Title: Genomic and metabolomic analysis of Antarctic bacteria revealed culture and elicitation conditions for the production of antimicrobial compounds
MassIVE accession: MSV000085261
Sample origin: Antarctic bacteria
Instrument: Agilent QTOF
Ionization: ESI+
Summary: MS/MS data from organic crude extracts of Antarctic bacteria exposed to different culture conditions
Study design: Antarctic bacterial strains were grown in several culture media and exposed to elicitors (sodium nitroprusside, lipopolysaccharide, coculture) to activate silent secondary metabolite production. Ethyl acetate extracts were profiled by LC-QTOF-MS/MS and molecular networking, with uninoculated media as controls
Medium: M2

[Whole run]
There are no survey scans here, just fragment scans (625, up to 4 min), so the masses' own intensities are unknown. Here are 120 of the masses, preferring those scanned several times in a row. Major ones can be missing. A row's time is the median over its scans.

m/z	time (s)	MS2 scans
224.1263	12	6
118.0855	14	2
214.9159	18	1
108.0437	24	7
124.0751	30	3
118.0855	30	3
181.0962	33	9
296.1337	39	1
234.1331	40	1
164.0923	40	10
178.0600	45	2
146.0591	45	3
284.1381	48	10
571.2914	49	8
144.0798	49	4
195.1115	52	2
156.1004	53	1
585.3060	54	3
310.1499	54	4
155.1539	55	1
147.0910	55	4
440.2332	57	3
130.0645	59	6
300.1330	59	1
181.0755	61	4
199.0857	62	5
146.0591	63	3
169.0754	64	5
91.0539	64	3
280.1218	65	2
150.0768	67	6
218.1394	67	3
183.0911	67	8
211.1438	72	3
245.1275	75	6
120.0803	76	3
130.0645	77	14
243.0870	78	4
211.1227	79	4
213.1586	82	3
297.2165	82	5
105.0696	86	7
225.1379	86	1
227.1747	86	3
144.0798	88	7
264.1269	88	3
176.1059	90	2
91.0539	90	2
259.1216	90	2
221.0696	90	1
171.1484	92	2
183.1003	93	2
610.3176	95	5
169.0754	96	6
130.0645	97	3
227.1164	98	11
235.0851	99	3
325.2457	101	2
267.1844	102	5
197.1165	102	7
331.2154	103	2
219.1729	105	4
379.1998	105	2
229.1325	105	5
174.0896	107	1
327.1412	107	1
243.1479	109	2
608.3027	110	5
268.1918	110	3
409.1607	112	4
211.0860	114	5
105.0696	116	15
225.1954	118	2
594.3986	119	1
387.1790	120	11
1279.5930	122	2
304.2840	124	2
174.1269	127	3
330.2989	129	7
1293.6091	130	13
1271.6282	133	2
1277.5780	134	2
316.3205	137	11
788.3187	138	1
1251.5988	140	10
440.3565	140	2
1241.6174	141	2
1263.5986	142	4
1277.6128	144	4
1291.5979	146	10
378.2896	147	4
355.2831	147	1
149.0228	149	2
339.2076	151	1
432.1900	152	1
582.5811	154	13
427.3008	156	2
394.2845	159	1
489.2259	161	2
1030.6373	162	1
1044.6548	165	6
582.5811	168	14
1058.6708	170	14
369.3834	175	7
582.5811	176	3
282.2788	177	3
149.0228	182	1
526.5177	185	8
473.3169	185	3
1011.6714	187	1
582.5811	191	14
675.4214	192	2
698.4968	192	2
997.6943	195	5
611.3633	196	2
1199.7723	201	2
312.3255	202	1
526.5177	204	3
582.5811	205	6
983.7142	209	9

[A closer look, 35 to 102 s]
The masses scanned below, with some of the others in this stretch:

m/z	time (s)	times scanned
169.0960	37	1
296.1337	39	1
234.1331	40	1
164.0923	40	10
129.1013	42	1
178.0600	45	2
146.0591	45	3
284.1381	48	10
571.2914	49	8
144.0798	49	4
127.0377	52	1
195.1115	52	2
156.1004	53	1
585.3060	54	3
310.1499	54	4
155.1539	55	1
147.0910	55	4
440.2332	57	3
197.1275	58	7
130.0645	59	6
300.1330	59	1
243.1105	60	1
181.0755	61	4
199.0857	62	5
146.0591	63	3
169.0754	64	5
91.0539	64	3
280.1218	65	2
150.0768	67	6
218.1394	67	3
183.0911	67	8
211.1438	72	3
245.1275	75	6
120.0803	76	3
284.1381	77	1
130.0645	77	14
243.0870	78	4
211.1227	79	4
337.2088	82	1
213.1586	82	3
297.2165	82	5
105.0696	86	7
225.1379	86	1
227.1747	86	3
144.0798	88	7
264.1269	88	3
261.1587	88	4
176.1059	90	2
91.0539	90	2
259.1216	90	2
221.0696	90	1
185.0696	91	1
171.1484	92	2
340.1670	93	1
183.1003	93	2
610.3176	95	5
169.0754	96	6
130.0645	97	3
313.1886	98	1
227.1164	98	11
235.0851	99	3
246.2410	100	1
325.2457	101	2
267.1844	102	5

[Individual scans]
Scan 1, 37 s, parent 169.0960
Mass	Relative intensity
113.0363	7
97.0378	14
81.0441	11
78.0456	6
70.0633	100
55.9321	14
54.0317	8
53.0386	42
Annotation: Ion C8H13N2O2+, likely [M+H]+ of C8H12N2O2; structure open. (p = 0.90).
Annotated peaks: 97.0378 C4H5N2O+ (loss of C4H8O) | 81.0441 C4H5N2+ (loss of C4H8O2) | 70.0633 C4H8N+ (loss of C4H5NO2) | 53.0386 C4H5+

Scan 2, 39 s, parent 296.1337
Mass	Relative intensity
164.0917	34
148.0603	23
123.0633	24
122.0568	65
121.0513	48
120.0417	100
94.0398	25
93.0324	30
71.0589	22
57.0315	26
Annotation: Tentative: N6,N6-Dimethyladenosine (C12H17N5O4, [M+H]+), CN(C)c1ncnc2c1ncn2C1OC(CO)C(O)C1O, or a close isomer. Belongs to Nucleosides, nucleotides, and analogues > Purine nucleosides.
Annotated peaks: 121.0513 C5H5N4+ | 94.0398 C4H4N3+ | 93.0324 C6H5O+ | 71.0589 C3H7N2+

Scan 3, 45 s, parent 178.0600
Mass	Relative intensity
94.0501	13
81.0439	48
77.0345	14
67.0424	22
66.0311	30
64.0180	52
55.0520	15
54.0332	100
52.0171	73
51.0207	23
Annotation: Ion C8H8N3O2+, likely [M+H]+ of C8H7N3O2; structure open. (p = 0.92).
Annotated peaks: 81.0439 C4H5N2+ (loss of C4H3NO2) | 64.0180 C4H2N+ | 54.0332 C3H4N+ | 52.0171 C3H2N+

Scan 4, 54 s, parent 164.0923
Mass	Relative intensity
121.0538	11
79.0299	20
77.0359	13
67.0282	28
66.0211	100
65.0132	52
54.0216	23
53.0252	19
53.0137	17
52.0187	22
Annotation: Likely 6-dimethylaminopurine, CN(C)c1ncnc2nc[nH]c12 (C7H9N5, [M+H]+). (p = 0.86).
Annotated peaks: 79.0299 C4H3N2+ (loss of C3H7N3) | 67.0282 C3H3N2+ (loss of C4H7N3) | 65.0132 C3HN2+ (loss of C4H9N3) | 53.0137 C2HN2+ | 52.0187 C3H2N+
Chance of each structure for C7H9N5 [M+H]+: 6-dimethylaminopurine, CN(C)c1ncnc2nc[nH]c12 (0.86) | other (0.14)

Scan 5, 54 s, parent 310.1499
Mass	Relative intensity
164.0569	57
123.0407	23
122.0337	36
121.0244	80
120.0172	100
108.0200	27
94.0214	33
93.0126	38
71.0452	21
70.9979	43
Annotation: Ion C13H20N5O4+, likely [M+H]+ of C13H19N5O4; structure open. (p = 0.92). Likely class: Purine nucleosides. This scan alone may not settle the call.
Annotated peaks: 164.0569 C6H6N5O+ | 123.0407 C2H7N2O4+ | 122.0337 C5H4N3O+ | 121.0244 C2H5N2O4+
Chance of each structure for C13H19N5O4 [M+H]+: COC1C(CO)OC(n2cnc3c(N(C)C)ncnc32)C1O (0.12) | COC1C(O)C(CO)OC1n1cnc2c(N(C)C)ncnc21 (0.04) | COCC1OC(n2cnc3c(N(C)C)ncnc32)C(O)C1O (in silico) (0.04) | other (0.80)

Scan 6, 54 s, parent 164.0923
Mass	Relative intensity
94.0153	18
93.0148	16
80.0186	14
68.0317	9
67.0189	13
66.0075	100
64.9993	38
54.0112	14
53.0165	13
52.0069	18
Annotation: Ion C7H10N5+, likely [M+H]+ of C7H9N5; structure open. (p = 0.75).
Chance of each structure for C7H9N5 [M+H]+: 6-dimethylaminopurine, CN(C)c1ncnc2nc[nH]c12 (0.11) | N-ethyl-7H-purin-6-amine, CCNc1ncnc2nc[nH]c12 (0.03) | other (0.86)

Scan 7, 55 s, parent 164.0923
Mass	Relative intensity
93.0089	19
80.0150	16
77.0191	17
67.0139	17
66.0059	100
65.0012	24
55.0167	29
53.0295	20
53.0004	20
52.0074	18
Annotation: The ion is C7H10N5+. This scan alone may not settle the call. Much of the strong signal is not assigned to this ion.

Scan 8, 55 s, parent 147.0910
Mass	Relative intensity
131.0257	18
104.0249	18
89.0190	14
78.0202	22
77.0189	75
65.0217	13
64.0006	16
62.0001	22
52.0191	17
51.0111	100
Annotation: Ion formula probably C9H11N2+. Another ion of the same compound would help confirm this. Much of the strong signal is not assigned to this ion.

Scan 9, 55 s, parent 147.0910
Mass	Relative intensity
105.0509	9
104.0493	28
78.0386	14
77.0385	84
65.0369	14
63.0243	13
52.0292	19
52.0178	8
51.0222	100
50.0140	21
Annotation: Likely Dimethylbenzimidazole, Cc1cc2nc[nH]c2cc1C (C9H10N2, [M+H]+). (p = 0.73).
Annotated peaks: 104.0493 C7H6N+ (loss of C2H5N) | 77.0385 C6H5+ phenyl | 65.0369 C5H5+ (loss of C4H6N2) | 63.0243 C5H3+ (loss of C4H8N2) | 52.0178 C3H2N+ (loss of C6H9N) | 51.0222 C4H3+ (loss of C5H8N2)
Chance of each structure for C9H10N2 [M+H]+: Dimethylbenzimidazole, Cc1cc2nc[nH]c2cc1C (0.73) | other (0.27)

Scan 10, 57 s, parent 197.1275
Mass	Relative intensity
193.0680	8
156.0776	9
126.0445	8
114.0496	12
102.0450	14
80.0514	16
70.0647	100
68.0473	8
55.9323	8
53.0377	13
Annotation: Ion C10H17N2O2+, likely [M+H]+ of C10H16N2O2; structure open. (p = 0.81).
Annotated peaks: 70.0647 C4H8N+ | 53.0377 C4H5+

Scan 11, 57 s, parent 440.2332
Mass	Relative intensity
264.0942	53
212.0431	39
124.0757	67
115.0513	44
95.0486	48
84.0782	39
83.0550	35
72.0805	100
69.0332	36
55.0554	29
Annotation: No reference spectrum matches. No confident formula. Small ions: 72.0805 C4H10N+, 55.0554 C4H7+.

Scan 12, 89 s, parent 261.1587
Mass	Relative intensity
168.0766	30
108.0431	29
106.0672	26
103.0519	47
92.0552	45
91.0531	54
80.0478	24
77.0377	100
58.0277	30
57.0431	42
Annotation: Ion formula probably C15H21N2O2+. (p = 0.58).
Annotated peaks: 108.0431 C6H6NO+ | 91.0531 C7H7+ | 80.0478 C5H6N+ | 77.0377 C6H5+ | 58.0277 C2H4NO+ | 57.0431 C2H5N2+

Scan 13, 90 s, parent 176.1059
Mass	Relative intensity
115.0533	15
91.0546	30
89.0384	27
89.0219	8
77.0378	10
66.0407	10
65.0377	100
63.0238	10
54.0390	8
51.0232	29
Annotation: The ion is C11H14NO+. (p = 1.00).
Annotated peaks: 115.0533 C9H7+ (loss of C2H7NO) | 91.0546 C7H7+ (loss of C4H7NO) | 89.0384 C7H5+ (loss of C4H9NO) | 77.0378 C6H5+ (loss of C5H9NO) | 65.0377 C5H5+ | 63.0238 C5H3+ | 51.0232 C4H3+

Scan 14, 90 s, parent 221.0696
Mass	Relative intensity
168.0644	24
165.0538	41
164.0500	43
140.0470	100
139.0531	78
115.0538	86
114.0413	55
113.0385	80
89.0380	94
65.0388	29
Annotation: Ion C14H9N2O+, likely [M+H]+ of C14H8N2O; structure open.

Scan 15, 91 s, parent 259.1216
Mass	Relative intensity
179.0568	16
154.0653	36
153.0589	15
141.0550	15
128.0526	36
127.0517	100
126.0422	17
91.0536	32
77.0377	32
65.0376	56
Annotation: Ion formula probably C18H15N2+. Another ion of the same compound would help confirm this. Much of the strong signal is not assigned to this ion.

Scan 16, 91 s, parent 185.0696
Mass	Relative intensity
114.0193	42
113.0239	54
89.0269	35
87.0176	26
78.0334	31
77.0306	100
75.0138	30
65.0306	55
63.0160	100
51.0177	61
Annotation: Ion formula probably C11H9N2O+. This scan alone may not settle the call. Much of the strong signal is not assigned to this ion.

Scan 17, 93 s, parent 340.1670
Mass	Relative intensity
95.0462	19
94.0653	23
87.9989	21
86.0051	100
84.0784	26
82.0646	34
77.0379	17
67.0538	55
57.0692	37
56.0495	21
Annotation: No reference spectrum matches. Ranked ion formulas (unconfirmed): C16H26N3O3S+ 0.18. Small ions: 94.0653 C6H8N+, 57.0692 C4H9+, 56.0495 C3H6N+.

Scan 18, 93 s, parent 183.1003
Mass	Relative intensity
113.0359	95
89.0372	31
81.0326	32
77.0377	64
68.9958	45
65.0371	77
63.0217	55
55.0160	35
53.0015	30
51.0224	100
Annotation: Ion C10H15O3+, likely [M+H]+ of C10H14O3; structure open. (p = 0.83).
Annotated peaks: 89.0372 C7H5+ | 81.0326 C5H5O+ | 77.0377 C6H5+ | 68.9958 C3HO2+ | 65.0371 C5H5+ | 63.0217 C5H3+ | 53.0015 C3HO+ | 51.0224 C4H3+

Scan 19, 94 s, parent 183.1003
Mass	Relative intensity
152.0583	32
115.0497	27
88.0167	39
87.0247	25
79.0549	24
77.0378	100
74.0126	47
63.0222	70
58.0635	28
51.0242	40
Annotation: Ion formula probably C10H15O3+. (p = 0.83).
Annotated peaks: 79.0549 C6H7+ | 77.0378 C6H5+ | 63.0222 C5H3+ | 51.0242 C4H3+

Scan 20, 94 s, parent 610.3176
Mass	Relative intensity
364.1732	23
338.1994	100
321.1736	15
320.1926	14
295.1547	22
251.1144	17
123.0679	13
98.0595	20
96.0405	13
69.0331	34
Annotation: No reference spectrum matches. No confident formula.

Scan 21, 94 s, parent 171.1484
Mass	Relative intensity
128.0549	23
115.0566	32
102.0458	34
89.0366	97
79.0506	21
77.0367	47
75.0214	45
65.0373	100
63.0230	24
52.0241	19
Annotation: Ion formula probably C9H19N2O+. This scan alone may not settle the call. Much of the strong signal is not assigned to this ion.

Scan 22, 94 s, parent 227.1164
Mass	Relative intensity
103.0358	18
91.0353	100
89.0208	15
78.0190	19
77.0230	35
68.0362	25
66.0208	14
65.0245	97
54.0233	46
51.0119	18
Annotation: Ion formula probably C14H15N2O+. This scan alone may not settle the call. Much of the strong signal is not assigned to this ion.

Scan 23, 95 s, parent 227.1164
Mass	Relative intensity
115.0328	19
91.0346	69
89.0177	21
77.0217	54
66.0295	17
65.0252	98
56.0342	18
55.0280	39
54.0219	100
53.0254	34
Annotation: Ion formula probably C14H15N2O+. This scan alone may not settle the call. Much of the strong signal is not assigned to this ion.

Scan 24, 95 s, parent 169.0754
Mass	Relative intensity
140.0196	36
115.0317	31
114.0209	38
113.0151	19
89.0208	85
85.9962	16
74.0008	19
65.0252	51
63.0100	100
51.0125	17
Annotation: The ion is C11H9N2+. This scan alone may not settle the call. Much of the strong signal is not assigned to this ion.

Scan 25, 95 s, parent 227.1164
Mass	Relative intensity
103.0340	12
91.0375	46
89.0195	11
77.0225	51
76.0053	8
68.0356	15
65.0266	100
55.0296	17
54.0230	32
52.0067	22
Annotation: Ion formula probably C14H15N2O+. This scan alone may not settle the call. (p = 0.82).
Annotated peaks: 55.0296 C2H3N2+

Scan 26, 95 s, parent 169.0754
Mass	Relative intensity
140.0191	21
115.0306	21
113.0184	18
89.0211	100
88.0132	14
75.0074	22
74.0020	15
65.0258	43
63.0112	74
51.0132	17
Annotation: The ion is C11H9N2+. This scan alone may not settle the call. Much of the strong signal is not assigned to this ion.

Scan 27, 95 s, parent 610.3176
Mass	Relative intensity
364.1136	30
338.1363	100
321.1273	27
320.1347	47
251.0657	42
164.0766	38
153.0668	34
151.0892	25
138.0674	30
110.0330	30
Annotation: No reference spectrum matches. No confident formula. Small ions: 110.0330 C4H4N3O+.

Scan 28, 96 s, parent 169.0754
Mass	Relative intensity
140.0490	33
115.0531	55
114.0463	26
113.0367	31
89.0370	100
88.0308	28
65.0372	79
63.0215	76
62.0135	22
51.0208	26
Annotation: [M+H]+ of C11H8N2; best candidate, uncertain: Norharman, c1ccc2c(c1)[nH]c1cnccc12. (p = 0.52).
Annotated peaks: 140.0490 C10H6N+ (loss of CH3N) | 115.0531 C9H7+ (loss of C2H2N2) | 113.0367 C9H5+ (loss of C2H4N2) | 89.0370 C7H5+ (loss of C4H4N2) | 65.0372 C5H5+ | 63.0215 C5H3+
Chance of each structure for C11H8N2 [M+H]+: Norharman, c1ccc2c(c1)[nH]c1cnccc12 (0.52) | C1=Cc2c[nH]c3cccc(c23)C=N1 (0.04) | other (0.44)

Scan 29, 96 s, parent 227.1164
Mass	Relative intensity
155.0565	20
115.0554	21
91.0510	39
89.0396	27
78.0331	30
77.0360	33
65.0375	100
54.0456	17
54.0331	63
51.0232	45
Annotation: Ion formula probably C14H15N2O+. This scan alone may not settle the call. (p = 0.84).
Annotated peaks: 115.0554 C9H7+ | 89.0396 C7H5+ | 78.0331 C5H4N+ | 65.0375 C5H5+ | 54.0331 C3H4N+ | 51.0232 C4H3+

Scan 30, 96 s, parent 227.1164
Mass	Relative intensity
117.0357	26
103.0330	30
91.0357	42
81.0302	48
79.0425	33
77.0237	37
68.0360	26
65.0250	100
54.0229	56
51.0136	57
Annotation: Ion formula probably C14H15N2O+. This scan alone may not settle the call. Much of the strong signal is not assigned to this ion.

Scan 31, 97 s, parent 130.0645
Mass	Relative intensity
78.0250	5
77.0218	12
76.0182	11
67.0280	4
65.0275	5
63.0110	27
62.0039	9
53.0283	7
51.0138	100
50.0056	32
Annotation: Ion formula probably C9H8N+. Much of the strong signal is not assigned to this ion.

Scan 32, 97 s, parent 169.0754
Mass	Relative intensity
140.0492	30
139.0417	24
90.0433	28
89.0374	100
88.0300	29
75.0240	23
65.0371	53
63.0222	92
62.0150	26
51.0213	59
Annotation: [M+H]+ of C11H8N2; best candidate, uncertain: Norharman, c1ccc2c(c1)[nH]c1cnccc12. (p = 0.52).
Annotated peaks: 140.0492 C10H6N+ (loss of CH3N) | 89.0374 C7H5+ (loss of C4H4N2) | 65.0371 C5H5+ | 63.0222 C5H3+ | 51.0213 C4H3+
Chance of each structure for C11H8N2 [M+H]+: Norharman, c1ccc2c(c1)[nH]c1cnccc12 (0.52) | C1=Cc2c[nH]c3cccc(c23)C=N1 (0.04) | other (0.44)

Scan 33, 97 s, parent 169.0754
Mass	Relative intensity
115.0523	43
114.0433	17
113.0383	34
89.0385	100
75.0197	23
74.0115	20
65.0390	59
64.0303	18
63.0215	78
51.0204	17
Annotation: [M+H]+ of C11H8N2; best candidate, uncertain: Norharman, c1ccc2c(c1)[nH]c1cnccc12. (p = 0.53).
Annotated peaks: 115.0523 C9H7+ (loss of C2H2N2) | 113.0383 C9H5+ (loss of C2H4N2) | 89.0385 C7H5+ (loss of C4H4N2) | 65.0390 C5H5+ | 63.0215 C5H3+
Chance of each structure for C11H8N2 [M+H]+: Norharman, c1ccc2c(c1)[nH]c1cnccc12 (0.53) | C1=Cc2c[nH]c3cccc(c23)C=N1 (0.04) | other (0.43)

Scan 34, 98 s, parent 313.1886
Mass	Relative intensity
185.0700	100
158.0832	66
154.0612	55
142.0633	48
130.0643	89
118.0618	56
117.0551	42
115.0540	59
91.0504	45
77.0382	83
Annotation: Ion formula probably C19H25N2O2+. Much of the strong signal is not assigned to this ion.

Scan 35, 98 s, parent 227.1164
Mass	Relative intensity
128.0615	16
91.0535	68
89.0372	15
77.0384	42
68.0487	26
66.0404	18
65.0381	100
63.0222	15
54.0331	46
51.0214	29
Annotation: Ion formula probably C14H15N2O+. (p = 0.86).
Annotated peaks: 91.0535 C7H7+ | 89.0372 C7H5+ | 77.0384 C6H5+ | 68.0487 C4H6N+ | 65.0381 C5H5+ | 63.0222 C5H3+ | 54.0331 C3H4N+ | 51.0214 C4H3+

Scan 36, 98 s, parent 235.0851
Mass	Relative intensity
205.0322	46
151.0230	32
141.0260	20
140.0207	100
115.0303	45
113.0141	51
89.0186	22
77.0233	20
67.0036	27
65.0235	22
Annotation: The ion is C15H11N2O+. This scan alone may not settle the call. Much of the strong signal is not assigned to this ion.

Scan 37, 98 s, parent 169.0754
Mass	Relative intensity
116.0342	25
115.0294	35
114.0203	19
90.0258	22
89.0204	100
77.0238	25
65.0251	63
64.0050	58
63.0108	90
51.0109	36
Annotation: Ion C11H9N2+, likely [M+H]+ of C11H8N2; structure open. This scan alone may not settle the call. (p = 0.93).
Chance of each structure for C11H8N2 [M+H]+: Norharman, c1ccc2c(c1)[nH]c1cnccc12 (0.48) | C1=Cc2c[nH]c3cccc(c23)C=N1 (0.04) | other (0.48)

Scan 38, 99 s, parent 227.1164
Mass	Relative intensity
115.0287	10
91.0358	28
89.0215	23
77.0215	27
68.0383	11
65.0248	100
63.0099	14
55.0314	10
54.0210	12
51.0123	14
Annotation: Ion formula probably C14H15N2O+. This scan alone may not settle the call. (p = 0.84)

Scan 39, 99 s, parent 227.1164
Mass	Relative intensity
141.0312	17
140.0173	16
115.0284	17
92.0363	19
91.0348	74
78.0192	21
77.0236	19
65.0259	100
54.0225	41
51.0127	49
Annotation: Ion formula probably C14H15N2O+. This scan alone may not settle the call. Much of the strong signal is not assigned to this ion.

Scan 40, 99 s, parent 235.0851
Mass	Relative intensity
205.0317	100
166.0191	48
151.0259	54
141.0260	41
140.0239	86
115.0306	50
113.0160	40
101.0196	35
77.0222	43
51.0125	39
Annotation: The ion is C15H11N2O+. This scan alone may not settle the call. Much of the strong signal is not assigned to this ion.

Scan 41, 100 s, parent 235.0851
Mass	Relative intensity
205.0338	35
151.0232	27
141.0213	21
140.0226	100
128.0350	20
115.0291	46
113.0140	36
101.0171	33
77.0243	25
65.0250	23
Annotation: The ion is C15H11N2O+. This scan alone may not settle the call. Much of the strong signal is not assigned to this ion.

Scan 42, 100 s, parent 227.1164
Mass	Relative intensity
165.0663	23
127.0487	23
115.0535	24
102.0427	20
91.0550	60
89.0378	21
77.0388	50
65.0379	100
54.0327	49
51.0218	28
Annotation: Ion formula probably C14H15N2O+. This scan alone may not settle the call. (p = 0.84).
Annotated peaks: 115.0535 C9H7+ | 91.0550 C7H7+ | 89.0378 C7H5+ | 77.0388 C6H5+ | 65.0379 C5H5+ | 54.0327 C3H4N+ | 51.0218 C4H3+

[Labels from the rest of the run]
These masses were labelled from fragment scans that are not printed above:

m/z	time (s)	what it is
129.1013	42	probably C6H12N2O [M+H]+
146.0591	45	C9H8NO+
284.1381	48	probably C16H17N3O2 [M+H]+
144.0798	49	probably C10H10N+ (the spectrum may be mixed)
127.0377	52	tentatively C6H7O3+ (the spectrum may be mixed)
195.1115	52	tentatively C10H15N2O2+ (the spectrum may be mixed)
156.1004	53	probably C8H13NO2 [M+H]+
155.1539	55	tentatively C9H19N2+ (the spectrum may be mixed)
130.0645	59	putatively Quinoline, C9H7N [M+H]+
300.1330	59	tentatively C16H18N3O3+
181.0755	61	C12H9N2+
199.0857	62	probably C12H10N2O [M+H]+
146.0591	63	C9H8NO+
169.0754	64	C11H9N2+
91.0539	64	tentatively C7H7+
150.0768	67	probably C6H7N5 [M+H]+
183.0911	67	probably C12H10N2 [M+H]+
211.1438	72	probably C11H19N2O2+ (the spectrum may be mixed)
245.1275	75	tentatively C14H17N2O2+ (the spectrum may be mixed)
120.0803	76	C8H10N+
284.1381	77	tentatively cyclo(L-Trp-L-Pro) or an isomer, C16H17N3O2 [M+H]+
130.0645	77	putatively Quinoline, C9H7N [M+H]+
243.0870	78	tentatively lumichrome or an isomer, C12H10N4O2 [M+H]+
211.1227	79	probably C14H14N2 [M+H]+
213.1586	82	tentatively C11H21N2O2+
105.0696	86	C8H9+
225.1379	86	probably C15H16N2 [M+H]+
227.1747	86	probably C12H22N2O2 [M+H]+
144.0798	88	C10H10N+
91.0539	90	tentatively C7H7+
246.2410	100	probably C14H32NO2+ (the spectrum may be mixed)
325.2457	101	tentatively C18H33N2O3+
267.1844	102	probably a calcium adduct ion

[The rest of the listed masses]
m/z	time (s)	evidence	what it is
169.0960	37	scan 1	probably C8H12N2O2 [M+H]+
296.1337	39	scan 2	tentatively N6,N6-Dimethyladenosine or an isomer, C12H17N5O4 [M+H]+
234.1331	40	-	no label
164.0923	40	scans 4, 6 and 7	likely 6-dimethylaminopurine, C7H9N5 [M+H]+
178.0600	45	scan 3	probably C8H7N3O2 [M+H]+
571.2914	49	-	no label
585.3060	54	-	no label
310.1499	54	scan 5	probably C13H19N5O4 [M+H]+
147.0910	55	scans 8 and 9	likely Dimethylbenzimidazole, C9H10N2 [M+H]+
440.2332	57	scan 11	no label
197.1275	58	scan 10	probably C10H16N2O2 [M+H]+
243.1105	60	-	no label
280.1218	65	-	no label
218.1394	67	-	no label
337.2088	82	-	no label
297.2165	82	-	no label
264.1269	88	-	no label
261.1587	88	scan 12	tentatively C15H21N2O2+
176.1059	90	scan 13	C11H14NO+
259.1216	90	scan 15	tentatively C18H15N2+ (the spectrum may be mixed)
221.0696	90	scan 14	probably C14H8N2O [M+H]+
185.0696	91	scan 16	tentatively C11H9N2O+ (the spectrum may be mixed)
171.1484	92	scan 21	tentatively C9H19N2O+ (the spectrum may be mixed)
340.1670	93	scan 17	no label
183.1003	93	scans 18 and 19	probably C10H14O3 [M+H]+
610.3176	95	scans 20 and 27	no label
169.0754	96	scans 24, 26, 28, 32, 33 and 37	tentatively Norharman, C11H8N2 [M+H]+
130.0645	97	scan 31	tentatively C9H8N+ (the spectrum may be mixed)
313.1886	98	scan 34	tentatively C19H25N2O2+ (the spectrum may be mixed)
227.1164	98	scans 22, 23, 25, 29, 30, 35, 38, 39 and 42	tentatively C14H15N2O+ (the spectrum may be mixed)
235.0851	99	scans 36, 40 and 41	probably C15H11N2O+ (the spectrum may be mixed)